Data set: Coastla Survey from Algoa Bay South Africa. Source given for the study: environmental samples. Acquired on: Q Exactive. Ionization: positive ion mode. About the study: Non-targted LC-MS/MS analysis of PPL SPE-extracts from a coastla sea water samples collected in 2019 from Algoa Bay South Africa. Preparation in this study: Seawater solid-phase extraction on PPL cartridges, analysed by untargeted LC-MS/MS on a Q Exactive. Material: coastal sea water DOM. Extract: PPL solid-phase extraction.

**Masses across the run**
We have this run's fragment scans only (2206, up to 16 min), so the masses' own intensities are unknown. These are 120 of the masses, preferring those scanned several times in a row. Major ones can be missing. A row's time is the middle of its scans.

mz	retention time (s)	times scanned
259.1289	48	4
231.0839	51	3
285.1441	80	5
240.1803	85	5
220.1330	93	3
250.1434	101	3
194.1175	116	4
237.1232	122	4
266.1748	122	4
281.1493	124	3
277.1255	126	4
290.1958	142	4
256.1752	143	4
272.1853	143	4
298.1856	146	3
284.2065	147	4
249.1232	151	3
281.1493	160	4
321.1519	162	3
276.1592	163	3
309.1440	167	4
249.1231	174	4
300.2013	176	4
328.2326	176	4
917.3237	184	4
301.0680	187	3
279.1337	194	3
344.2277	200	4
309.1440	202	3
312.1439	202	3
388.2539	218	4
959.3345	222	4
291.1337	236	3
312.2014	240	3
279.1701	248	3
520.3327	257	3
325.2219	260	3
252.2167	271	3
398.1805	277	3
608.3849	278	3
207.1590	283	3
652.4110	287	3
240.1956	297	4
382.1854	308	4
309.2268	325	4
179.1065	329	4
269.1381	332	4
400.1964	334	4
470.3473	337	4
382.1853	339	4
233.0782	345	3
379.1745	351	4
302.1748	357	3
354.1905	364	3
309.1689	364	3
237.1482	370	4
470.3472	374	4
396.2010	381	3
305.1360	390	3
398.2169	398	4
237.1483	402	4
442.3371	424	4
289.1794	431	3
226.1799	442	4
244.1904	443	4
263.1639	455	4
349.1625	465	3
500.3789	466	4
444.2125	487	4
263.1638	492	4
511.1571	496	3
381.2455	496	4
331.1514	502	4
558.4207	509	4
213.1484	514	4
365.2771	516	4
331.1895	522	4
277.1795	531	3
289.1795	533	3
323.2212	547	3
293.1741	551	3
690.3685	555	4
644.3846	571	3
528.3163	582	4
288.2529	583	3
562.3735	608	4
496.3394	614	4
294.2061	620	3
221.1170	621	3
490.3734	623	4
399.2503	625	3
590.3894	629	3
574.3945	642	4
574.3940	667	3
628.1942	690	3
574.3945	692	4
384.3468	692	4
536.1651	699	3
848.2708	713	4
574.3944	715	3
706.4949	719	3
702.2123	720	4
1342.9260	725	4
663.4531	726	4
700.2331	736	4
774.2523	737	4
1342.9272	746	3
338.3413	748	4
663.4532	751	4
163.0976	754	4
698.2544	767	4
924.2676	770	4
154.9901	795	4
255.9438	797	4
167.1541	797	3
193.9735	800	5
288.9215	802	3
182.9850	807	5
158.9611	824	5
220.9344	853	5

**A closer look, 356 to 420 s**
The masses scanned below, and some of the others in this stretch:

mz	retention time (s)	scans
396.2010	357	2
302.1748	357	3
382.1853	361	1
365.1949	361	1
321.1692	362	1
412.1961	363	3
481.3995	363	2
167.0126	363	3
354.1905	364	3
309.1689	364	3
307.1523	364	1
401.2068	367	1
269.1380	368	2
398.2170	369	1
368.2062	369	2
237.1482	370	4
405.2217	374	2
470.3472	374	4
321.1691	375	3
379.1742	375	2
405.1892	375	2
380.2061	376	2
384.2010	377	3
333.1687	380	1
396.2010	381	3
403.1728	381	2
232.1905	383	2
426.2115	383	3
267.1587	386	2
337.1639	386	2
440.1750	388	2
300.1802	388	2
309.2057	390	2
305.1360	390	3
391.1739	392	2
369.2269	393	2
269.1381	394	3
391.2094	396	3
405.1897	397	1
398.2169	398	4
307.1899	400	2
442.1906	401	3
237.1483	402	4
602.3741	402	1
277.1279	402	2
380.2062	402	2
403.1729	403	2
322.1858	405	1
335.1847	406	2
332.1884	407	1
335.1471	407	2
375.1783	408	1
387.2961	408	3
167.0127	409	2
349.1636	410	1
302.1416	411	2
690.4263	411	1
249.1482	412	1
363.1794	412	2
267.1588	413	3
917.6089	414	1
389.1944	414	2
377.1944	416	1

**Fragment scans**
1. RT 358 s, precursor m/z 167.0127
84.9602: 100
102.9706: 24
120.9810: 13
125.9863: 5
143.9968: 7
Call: Likely inorganic or metal-containing ion.

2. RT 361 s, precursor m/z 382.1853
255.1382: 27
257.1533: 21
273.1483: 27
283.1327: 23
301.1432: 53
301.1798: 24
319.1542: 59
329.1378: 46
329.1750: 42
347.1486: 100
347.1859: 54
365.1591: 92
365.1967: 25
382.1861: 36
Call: Ion C19H28NO7+, likely [M+NH4]+ of C19H24O7; structure open.

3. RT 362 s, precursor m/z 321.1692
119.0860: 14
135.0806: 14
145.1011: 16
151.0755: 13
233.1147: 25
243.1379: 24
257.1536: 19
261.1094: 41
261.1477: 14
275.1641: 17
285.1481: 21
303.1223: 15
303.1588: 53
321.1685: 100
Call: Losses from the precursor: H2O to 303.1588, 2 H2O to 285.1481, CH2O2 to 275.1641, CH2O2 + H2O to 257.1536. Fragments with one fitting formula: 145.1011 C11H13+, 135.0806 C9H11O+, 119.0860 C9H11+.

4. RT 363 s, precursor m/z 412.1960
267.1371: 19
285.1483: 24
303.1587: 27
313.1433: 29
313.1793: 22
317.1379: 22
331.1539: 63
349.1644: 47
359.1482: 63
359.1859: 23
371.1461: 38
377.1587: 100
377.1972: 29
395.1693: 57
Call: Ion C20H30NO8+, likely [M+NH4]+ of C20H26O8; structure open.

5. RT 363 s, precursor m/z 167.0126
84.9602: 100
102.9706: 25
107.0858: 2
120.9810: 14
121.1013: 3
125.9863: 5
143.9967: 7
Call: Likely inorganic or metal-containing ion.

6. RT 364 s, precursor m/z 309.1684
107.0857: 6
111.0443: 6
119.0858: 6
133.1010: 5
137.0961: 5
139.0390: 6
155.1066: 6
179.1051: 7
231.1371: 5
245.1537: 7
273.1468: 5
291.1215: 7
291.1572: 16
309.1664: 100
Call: Losses from the precursor: CH2O2 + H2O to 245.1537. Fragments with one fitting formula: 155.1066 C9H15O2+, 139.0390 C7H7O3+, 137.0961 C9H13O+, 133.1010 C10H13+, 119.0858 C9H11+, 111.0443 C6H7O2+, 107.0857 C8H11+.

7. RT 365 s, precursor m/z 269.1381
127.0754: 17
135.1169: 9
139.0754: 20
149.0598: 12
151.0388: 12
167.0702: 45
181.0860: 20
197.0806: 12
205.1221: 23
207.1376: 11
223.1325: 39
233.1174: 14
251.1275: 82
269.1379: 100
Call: Ion C14H21O5+, likely [M+H]+ of C14H20O5; structure open.
Peaks: 127.0754: C7H11O2+; 135.1169: C10H15+; 139.0754: C8H11O2+; 149.0598: C9H9O2+; 151.0388: C8H7O3+; 167.0702: C9H11O3+; 181.0860: C10H13O3+; 197.0806: C10H13O4+; 205.1221: C13H17O2+; 207.1376: C13H19O2+; 223.1325: C13H19O3+; 233.1174: C14H17O3+; 251.1275: C14H19O4+; 269.1379: C14H21O5+ precursor

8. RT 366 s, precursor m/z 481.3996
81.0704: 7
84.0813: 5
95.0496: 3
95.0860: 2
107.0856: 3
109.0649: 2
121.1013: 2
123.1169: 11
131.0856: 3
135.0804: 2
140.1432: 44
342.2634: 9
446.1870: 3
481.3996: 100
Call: [M+H]+ of C28H52N2O4, probably Bis(2,2,6,6-tetramethyl-4-piperidyl)sebacate, CC1(C)CC(OC(=O)CCCCCCCCC(=O)OC2CC(C)(C)NC(C)(C)C2)CC(C)(C)N1. Class: Fatty Acyls.
Structure candidates for C28H52N2O4 [M+H]+, most likely first: 0.76 Bis(2,2,6,6-tetramethyl-4-piperidyl)sebacate, CC1(C)CC(OC(=O)CCCCCCCCC(=O)OC2CC(C)(C)NC(C)(C)C2)CC(C)(C)N1; 0.24 something else
Peaks: 81.0704: C6H9+; 84.0813: C5H10N+ tetrahydropyridinium (piperidine type); 95.0496: C6H7O+; 95.0860: C7H11+; 107.0856: C8H11+; 109.0649: C7H9O+; 121.1013: C9H13+; 123.1169: C9H15+; 131.0856: C10H11+; 135.0804: C9H11O+; 140.1432: C9H18N+ (*C1CC(C)(C)NC(C)(C)C1); 481.3996: C28H53N2O4+ precursor

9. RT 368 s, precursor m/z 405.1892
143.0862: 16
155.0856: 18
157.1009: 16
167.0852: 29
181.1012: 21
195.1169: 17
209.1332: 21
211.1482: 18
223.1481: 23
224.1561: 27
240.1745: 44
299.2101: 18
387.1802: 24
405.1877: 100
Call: Best ion formula, uncertain: C22H29O7+. This scan alone may not settle the call.
Peaks: 143.0862: C11H11+; 155.0856: C12H11+; 157.1009: C12H13+; 167.0852: C13H11+; 181.1012: C14H13+; 195.1169: C15H15+; 209.1332: C16H17+; 211.1482: C16H19+; 223.1481: C17H19+; 224.1561: C17H20+•; 387.1802: C22H27O6+; 405.1877: C22H29O7+ precursor

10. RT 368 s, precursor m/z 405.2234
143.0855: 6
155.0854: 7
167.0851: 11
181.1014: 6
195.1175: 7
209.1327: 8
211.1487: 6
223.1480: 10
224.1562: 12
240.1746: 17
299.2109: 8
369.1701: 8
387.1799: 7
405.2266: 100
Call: Fragments with one fitting formula: 143.0855 C11H11+.

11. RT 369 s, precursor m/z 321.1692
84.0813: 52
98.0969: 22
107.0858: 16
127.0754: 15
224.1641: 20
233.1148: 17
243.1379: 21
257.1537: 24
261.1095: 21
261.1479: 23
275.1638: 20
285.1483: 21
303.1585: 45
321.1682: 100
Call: Losses from the precursor: H2O to 303.1585, 2 H2O to 285.1483, C2H4O2 to 261.1479, CH2O2 + H2O to 257.1537. Fragments with one fitting formula: 127.0754 C7H11O2+, 107.0858 C8H11+, 98.0969 C6H12N+, 84.0813 C5H10N+. Often a marker: 84.0813 (lysine or pipecolate immonium); isomers are possible.

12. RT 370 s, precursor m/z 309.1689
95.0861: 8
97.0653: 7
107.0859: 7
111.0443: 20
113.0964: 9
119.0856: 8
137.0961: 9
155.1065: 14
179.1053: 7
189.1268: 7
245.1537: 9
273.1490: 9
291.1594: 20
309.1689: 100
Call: Best ion formula, uncertain: C17H25O5+.
Peaks: 95.0861: C7H11+; 97.0653: C6H9O+; 107.0859: C8H11+; 111.0443: C6H7O2+; 113.0964: C7H13O+; 119.0856: C9H11+; 137.0961: C9H13O+; 155.1065: C9H15O2+; 245.1537: C16H21O2+; 273.1490: C17H21O3+; 291.1594: C17H23O4+; 309.1689: C17H25O5+ precursor

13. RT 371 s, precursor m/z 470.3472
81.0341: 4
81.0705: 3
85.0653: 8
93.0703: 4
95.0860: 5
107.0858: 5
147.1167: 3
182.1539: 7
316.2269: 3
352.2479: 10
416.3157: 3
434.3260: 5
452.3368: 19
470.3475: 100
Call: [M+H]+ of C26H47NO6; a weak lead is CCCCC(O)C(O)C=CC=C(CCCCC1NC(C)CCCC1CC(=O)O)CC(O)CO or something close to it.
Structure candidates for C26H47NO6 [M+H]+, most likely first: 0.34 CCCCC(O)C(O)C=CC=C(CCCCC1NC(C)CCCC1CC(=O)O)CC(O)CO; 0.66 something else
Peaks: 81.0341: C5H5O+; 81.0705: C6H9+; 85.0653: C5H9O+; 93.0703: C7H9+; 95.0860: C7H11+; 107.0858: C8H11+; 147.1167: C11H15+; 182.1539: C11H20NO+; 416.3157: C26H42NO3+; 452.3368: C26H46NO5+; 470.3475: C26H48NO6+ precursor

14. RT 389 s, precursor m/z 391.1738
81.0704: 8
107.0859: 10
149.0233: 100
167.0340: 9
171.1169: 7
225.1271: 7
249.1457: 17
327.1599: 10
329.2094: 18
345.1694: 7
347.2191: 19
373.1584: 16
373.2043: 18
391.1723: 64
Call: Ion C21H27O7+, likely [M+H]+ of C21H26O7; structure open. This scan alone may not settle the call.
Structure candidates for C21H26O7 [M+H]+, most likely first: 0.15 Salvinorin B, COC(=O)C1CC(O)C(=O)C2C1(C)CCC1C(=O)OC(c3ccoc3)CC12C; 0.85 something else
Peaks: 81.0704: C6H9+; 107.0859: C8H11+; 149.0233: C8H5O3+; 167.0340: C8H7O4+; 171.1169: C13H15+; 225.1271: C16H17O+; 327.1599: C20H23O4+; 345.1694: C20H25O5+; 391.1723: C21H27O7+ precursor

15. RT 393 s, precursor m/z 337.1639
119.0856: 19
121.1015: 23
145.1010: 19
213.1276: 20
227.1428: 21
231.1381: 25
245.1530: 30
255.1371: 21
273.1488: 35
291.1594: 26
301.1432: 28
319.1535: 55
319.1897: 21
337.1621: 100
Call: Losses from the precursor: H2O to 319.1535, 2 H2O to 301.1432, CH2O2 to 291.1594, CH2O2 + H2O to 273.1488. Fragments with one fitting formula: 145.1010 C11H13+, 121.1015 C9H13+, 119.0856 C9H11+.

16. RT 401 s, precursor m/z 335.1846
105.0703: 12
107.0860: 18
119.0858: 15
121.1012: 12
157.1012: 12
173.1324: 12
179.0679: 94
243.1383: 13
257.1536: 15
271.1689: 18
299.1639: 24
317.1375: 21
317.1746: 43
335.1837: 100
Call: Losses from the precursor: H2O to 317.1746, 2 H2O to 299.1639, CH2O2 + H2O to 271.1689, C6H10O5 to 173.1324. Fragments with one fitting formula: 173.1324 C13H17+, 157.1012 C12H13+, 121.1012 C9H13+, 119.0858 C9H11+, 107.0860 C8H11+, 105.0703 C8H9+.

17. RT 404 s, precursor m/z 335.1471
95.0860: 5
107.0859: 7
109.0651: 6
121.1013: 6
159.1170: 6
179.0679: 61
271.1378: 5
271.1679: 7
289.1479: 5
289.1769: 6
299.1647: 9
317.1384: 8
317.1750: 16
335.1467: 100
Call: Best ion formula, uncertain: C16H24NaO6+. This ion alone may not settle the call.
Peaks: 95.0860: C7H11+; 107.0859: C8H11+; 109.0651: C7H9O+; 121.1013: C9H13+; 159.1170: C12H15+; 179.0679: C8H12NaO3+; 335.1467: C16H24NaO6+ precursor

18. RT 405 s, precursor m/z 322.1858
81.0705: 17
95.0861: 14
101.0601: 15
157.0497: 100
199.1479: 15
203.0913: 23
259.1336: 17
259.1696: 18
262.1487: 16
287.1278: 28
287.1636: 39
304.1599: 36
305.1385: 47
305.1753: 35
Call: Best ion formula, uncertain: C14H28NO7+.

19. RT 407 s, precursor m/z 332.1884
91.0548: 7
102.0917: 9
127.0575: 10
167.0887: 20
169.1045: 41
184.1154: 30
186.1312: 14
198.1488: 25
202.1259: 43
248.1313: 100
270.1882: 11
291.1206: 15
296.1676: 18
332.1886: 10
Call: Ion C16H30NO4S+, likely [M+H]+ of C16H29NO4S; structure open.
Peaks: 91.0548: C7H7+; 102.0917: C5H12NO+; 127.0575: C7H11S+; 167.0887: C10H15S+; 169.1045: C10H17S+; 184.1154: C10H18NS+; 186.1312: C10H20NS+; 198.1488: C11H20NO2+; 202.1259: C10H20NOS+; 248.1313: C11H22NO3S+; 332.1886: C16H30NO4S+ precursor

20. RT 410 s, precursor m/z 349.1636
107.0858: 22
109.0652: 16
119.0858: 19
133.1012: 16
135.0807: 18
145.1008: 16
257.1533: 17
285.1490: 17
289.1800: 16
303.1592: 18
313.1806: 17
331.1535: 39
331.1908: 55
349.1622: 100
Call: Losses from the precursor: H2O to 331.1535, CH2O2 to 303.1592, CH2O2 + H2O to 285.1490. Fragments with one fitting formula: 135.0807 C9H11O+, 133.1012 C10H13+, 119.0858 C9H11+, 109.0652 C7H9O+, 107.0858 C8H11+.

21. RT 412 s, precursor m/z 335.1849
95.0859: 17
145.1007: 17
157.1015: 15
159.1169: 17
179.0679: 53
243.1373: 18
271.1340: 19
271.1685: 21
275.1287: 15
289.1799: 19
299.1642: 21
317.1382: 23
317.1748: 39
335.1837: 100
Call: Losses from the precursor: H2O to 317.1748, 2 H2O to 299.1642, CH2O2 to 289.1799. Fragments with one fitting formula: 159.1169 C12H15+, 157.1015 C12H13+, 95.0859 C7H11+.

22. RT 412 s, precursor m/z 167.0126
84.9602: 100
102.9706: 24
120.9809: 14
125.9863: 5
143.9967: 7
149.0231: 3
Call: Likely inorganic or metal-containing ion.

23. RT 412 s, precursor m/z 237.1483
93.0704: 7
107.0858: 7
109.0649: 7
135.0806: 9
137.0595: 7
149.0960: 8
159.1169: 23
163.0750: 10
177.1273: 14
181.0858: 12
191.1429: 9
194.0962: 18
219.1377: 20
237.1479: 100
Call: Ion C14H21O3+, likely [M+H]+ of C14H20O3; structure open.
Peaks: 93.0704: C7H9+; 107.0858: C8H11+; 109.0649: C7H9O+; 135.0806: C9H11O+; 137.0595: C8H9O2+; 149.0960: C10H13O+; 159.1169: C12H15+; 163.0750: C10H11O2+; 177.1273: C12H17O+; 181.0858: C10H13O3+; 191.1429: C13H19O+; 219.1377: C14H19O2+; 237.1479: C14H21O3+ precursor

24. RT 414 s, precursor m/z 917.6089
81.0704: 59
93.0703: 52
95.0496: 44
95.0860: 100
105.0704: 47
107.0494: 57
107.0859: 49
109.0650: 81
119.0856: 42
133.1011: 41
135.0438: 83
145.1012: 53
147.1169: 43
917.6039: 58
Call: Fragments with one fitting formula: 147.1169 C11H15+, 145.1012 C11H13+, 133.1011 C10H13+, 119.0856 C9H11+, 109.0650 C7H9O+, 107.0859 C8H11+, 107.0494 C7H7O+, 105.0704 C8H9+, 95.0860 C7H11+, 95.0496 C6H7O+, 93.0703 C7H9+, 81.0704 C6H9+.

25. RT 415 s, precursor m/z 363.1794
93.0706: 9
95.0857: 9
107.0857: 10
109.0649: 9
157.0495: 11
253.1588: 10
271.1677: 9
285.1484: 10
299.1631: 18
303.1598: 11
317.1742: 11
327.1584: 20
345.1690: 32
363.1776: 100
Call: Losses from the precursor: H2O to 345.1690, 2 H2O to 327.1584, CH2O2 to 317.1742, C2H4O2 to 303.1598. Fragments with one fitting formula: 109.0649 C7H9O+, 107.0857 C8H11+, 95.0857 C7H11+, 93.0706 C7H9+.

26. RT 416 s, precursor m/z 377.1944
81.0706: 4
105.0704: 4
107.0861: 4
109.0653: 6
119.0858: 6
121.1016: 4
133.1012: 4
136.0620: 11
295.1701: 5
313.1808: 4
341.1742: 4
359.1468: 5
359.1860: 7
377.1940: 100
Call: Losses from the precursor: H2O to 359.1860, 2 H2O to 341.1742. Fragments with one fitting formula: 136.0620 C5H6N5+, 133.1012 C10H13+, 121.1016 C9H13+, 119.0858 C9H11+, 109.0653 C7H9O+, 107.0861 C8H11+, 105.0704 C8H9+, 81.0706 C6H9+. Often a marker: 136.0620 (protonated adenine); isomers are possible.

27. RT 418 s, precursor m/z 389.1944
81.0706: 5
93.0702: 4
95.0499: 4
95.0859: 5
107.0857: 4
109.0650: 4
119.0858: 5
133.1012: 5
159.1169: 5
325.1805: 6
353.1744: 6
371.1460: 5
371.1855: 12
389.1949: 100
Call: Ion C22H29O6+, likely [M+H]+ of C22H28O6; structure open. This scan alone may not settle the call.
Peaks: 81.0706: C6H9+; 93.0702: C7H9+; 95.0499: C6H7O+; 95.0859: C7H11+; 107.0857: C8H11+; 109.0650: C7H9O+; 119.0858: C9H11+; 133.1012: C10H13+; 159.1169: C12H15+; 325.1805: C21H25O3+; 371.1855: C22H27O5+; 389.1949: C22H29O6+ precursor

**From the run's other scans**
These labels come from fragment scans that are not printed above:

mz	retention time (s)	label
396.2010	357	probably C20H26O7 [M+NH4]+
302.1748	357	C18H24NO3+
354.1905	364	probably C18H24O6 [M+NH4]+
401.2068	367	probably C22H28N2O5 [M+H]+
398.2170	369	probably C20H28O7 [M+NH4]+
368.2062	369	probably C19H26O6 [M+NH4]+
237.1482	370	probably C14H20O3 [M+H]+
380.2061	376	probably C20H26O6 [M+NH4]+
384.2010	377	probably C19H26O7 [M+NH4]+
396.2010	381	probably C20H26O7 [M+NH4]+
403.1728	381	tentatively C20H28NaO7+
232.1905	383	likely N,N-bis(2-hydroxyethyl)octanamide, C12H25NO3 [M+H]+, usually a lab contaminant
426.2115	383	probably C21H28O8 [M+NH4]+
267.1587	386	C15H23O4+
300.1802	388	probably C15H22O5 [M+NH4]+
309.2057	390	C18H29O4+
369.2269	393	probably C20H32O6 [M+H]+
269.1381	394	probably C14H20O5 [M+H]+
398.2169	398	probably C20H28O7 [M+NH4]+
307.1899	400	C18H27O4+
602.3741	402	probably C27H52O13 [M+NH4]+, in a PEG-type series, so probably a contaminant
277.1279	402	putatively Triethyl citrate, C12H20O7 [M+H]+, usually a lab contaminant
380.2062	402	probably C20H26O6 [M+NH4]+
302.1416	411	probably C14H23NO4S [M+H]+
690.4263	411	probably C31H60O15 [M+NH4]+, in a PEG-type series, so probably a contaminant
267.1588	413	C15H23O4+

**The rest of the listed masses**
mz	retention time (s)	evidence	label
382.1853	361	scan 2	probably C19H24O7 [M+NH4]+
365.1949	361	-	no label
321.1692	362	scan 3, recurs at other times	no label (perhaps background, or a peak's tail)
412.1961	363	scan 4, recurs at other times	probably C20H26O8 [M+NH4]+ (perhaps background, or a peak's tail)
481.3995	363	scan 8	likely Bis(2,2,6,6-tetramethyl-4-piperidyl)sebacate, C28H52N2O4 [M+H]+, usually a lab contaminant
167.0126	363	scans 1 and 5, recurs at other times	probably an inorganic or metal-containing ion (perhaps background, or a peak's tail)
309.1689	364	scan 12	tentatively C17H25O5+
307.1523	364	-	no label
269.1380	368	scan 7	probably C14H20O5 [M+H]+
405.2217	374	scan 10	no label
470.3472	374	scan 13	tentatively CCCCC(O)C(O)C=CC=C(CCCCC1NC(C)CCCC1CC(=O)O)CC(O)CO or an isomer, C26H47NO6 [M+H]+
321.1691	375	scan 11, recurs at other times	no label (perhaps background, or a peak's tail)
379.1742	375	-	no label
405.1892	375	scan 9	tentatively C22H29O7+
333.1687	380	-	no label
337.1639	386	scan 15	no label
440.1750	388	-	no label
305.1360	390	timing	probably [M+Na]+ of the molecule that gives 300.1802 (C15H22O5)
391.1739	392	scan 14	probably C21H26O7 [M+H]+
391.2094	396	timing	probably [M+Na]+ of the molecule that gives 369.2269 (C20H32O6)
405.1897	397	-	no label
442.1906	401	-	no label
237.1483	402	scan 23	probably C14H20O3 [M+H]+
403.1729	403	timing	probably [M+Na]+ of the molecule that gives 398.2169 (C20H28O7)
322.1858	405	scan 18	tentatively C14H28NO7+
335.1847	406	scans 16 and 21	no label
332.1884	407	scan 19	probably C16H29NO4S [M+H]+
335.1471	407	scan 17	tentatively C16H24NaO6+
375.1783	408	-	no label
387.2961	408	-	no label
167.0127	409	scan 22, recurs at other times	probably an inorganic or metal-containing ion (perhaps background, or a peak's tail)
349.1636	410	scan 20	no label
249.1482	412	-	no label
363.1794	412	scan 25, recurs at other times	no label (perhaps background, or a peak's tail)
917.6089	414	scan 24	no label
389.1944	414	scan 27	probably C22H28O6 [M+H]+
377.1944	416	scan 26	no label

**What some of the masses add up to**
- At 388 s, 2 masses probably come from one molecule, C15H22O5: 300.1802 [M+NH4]+ and 305.1360 [M+Na]+.
- At 393 s, 2 masses probably come from one molecule, C20H32O6: 369.2269 [M+H]+ and 391.2094 [M+Na]+.
- At 398 s, 2 masses probably come from one molecule, C20H28O7: 398.2169 [M+NH4]+ and 403.1729 [M+Na]+.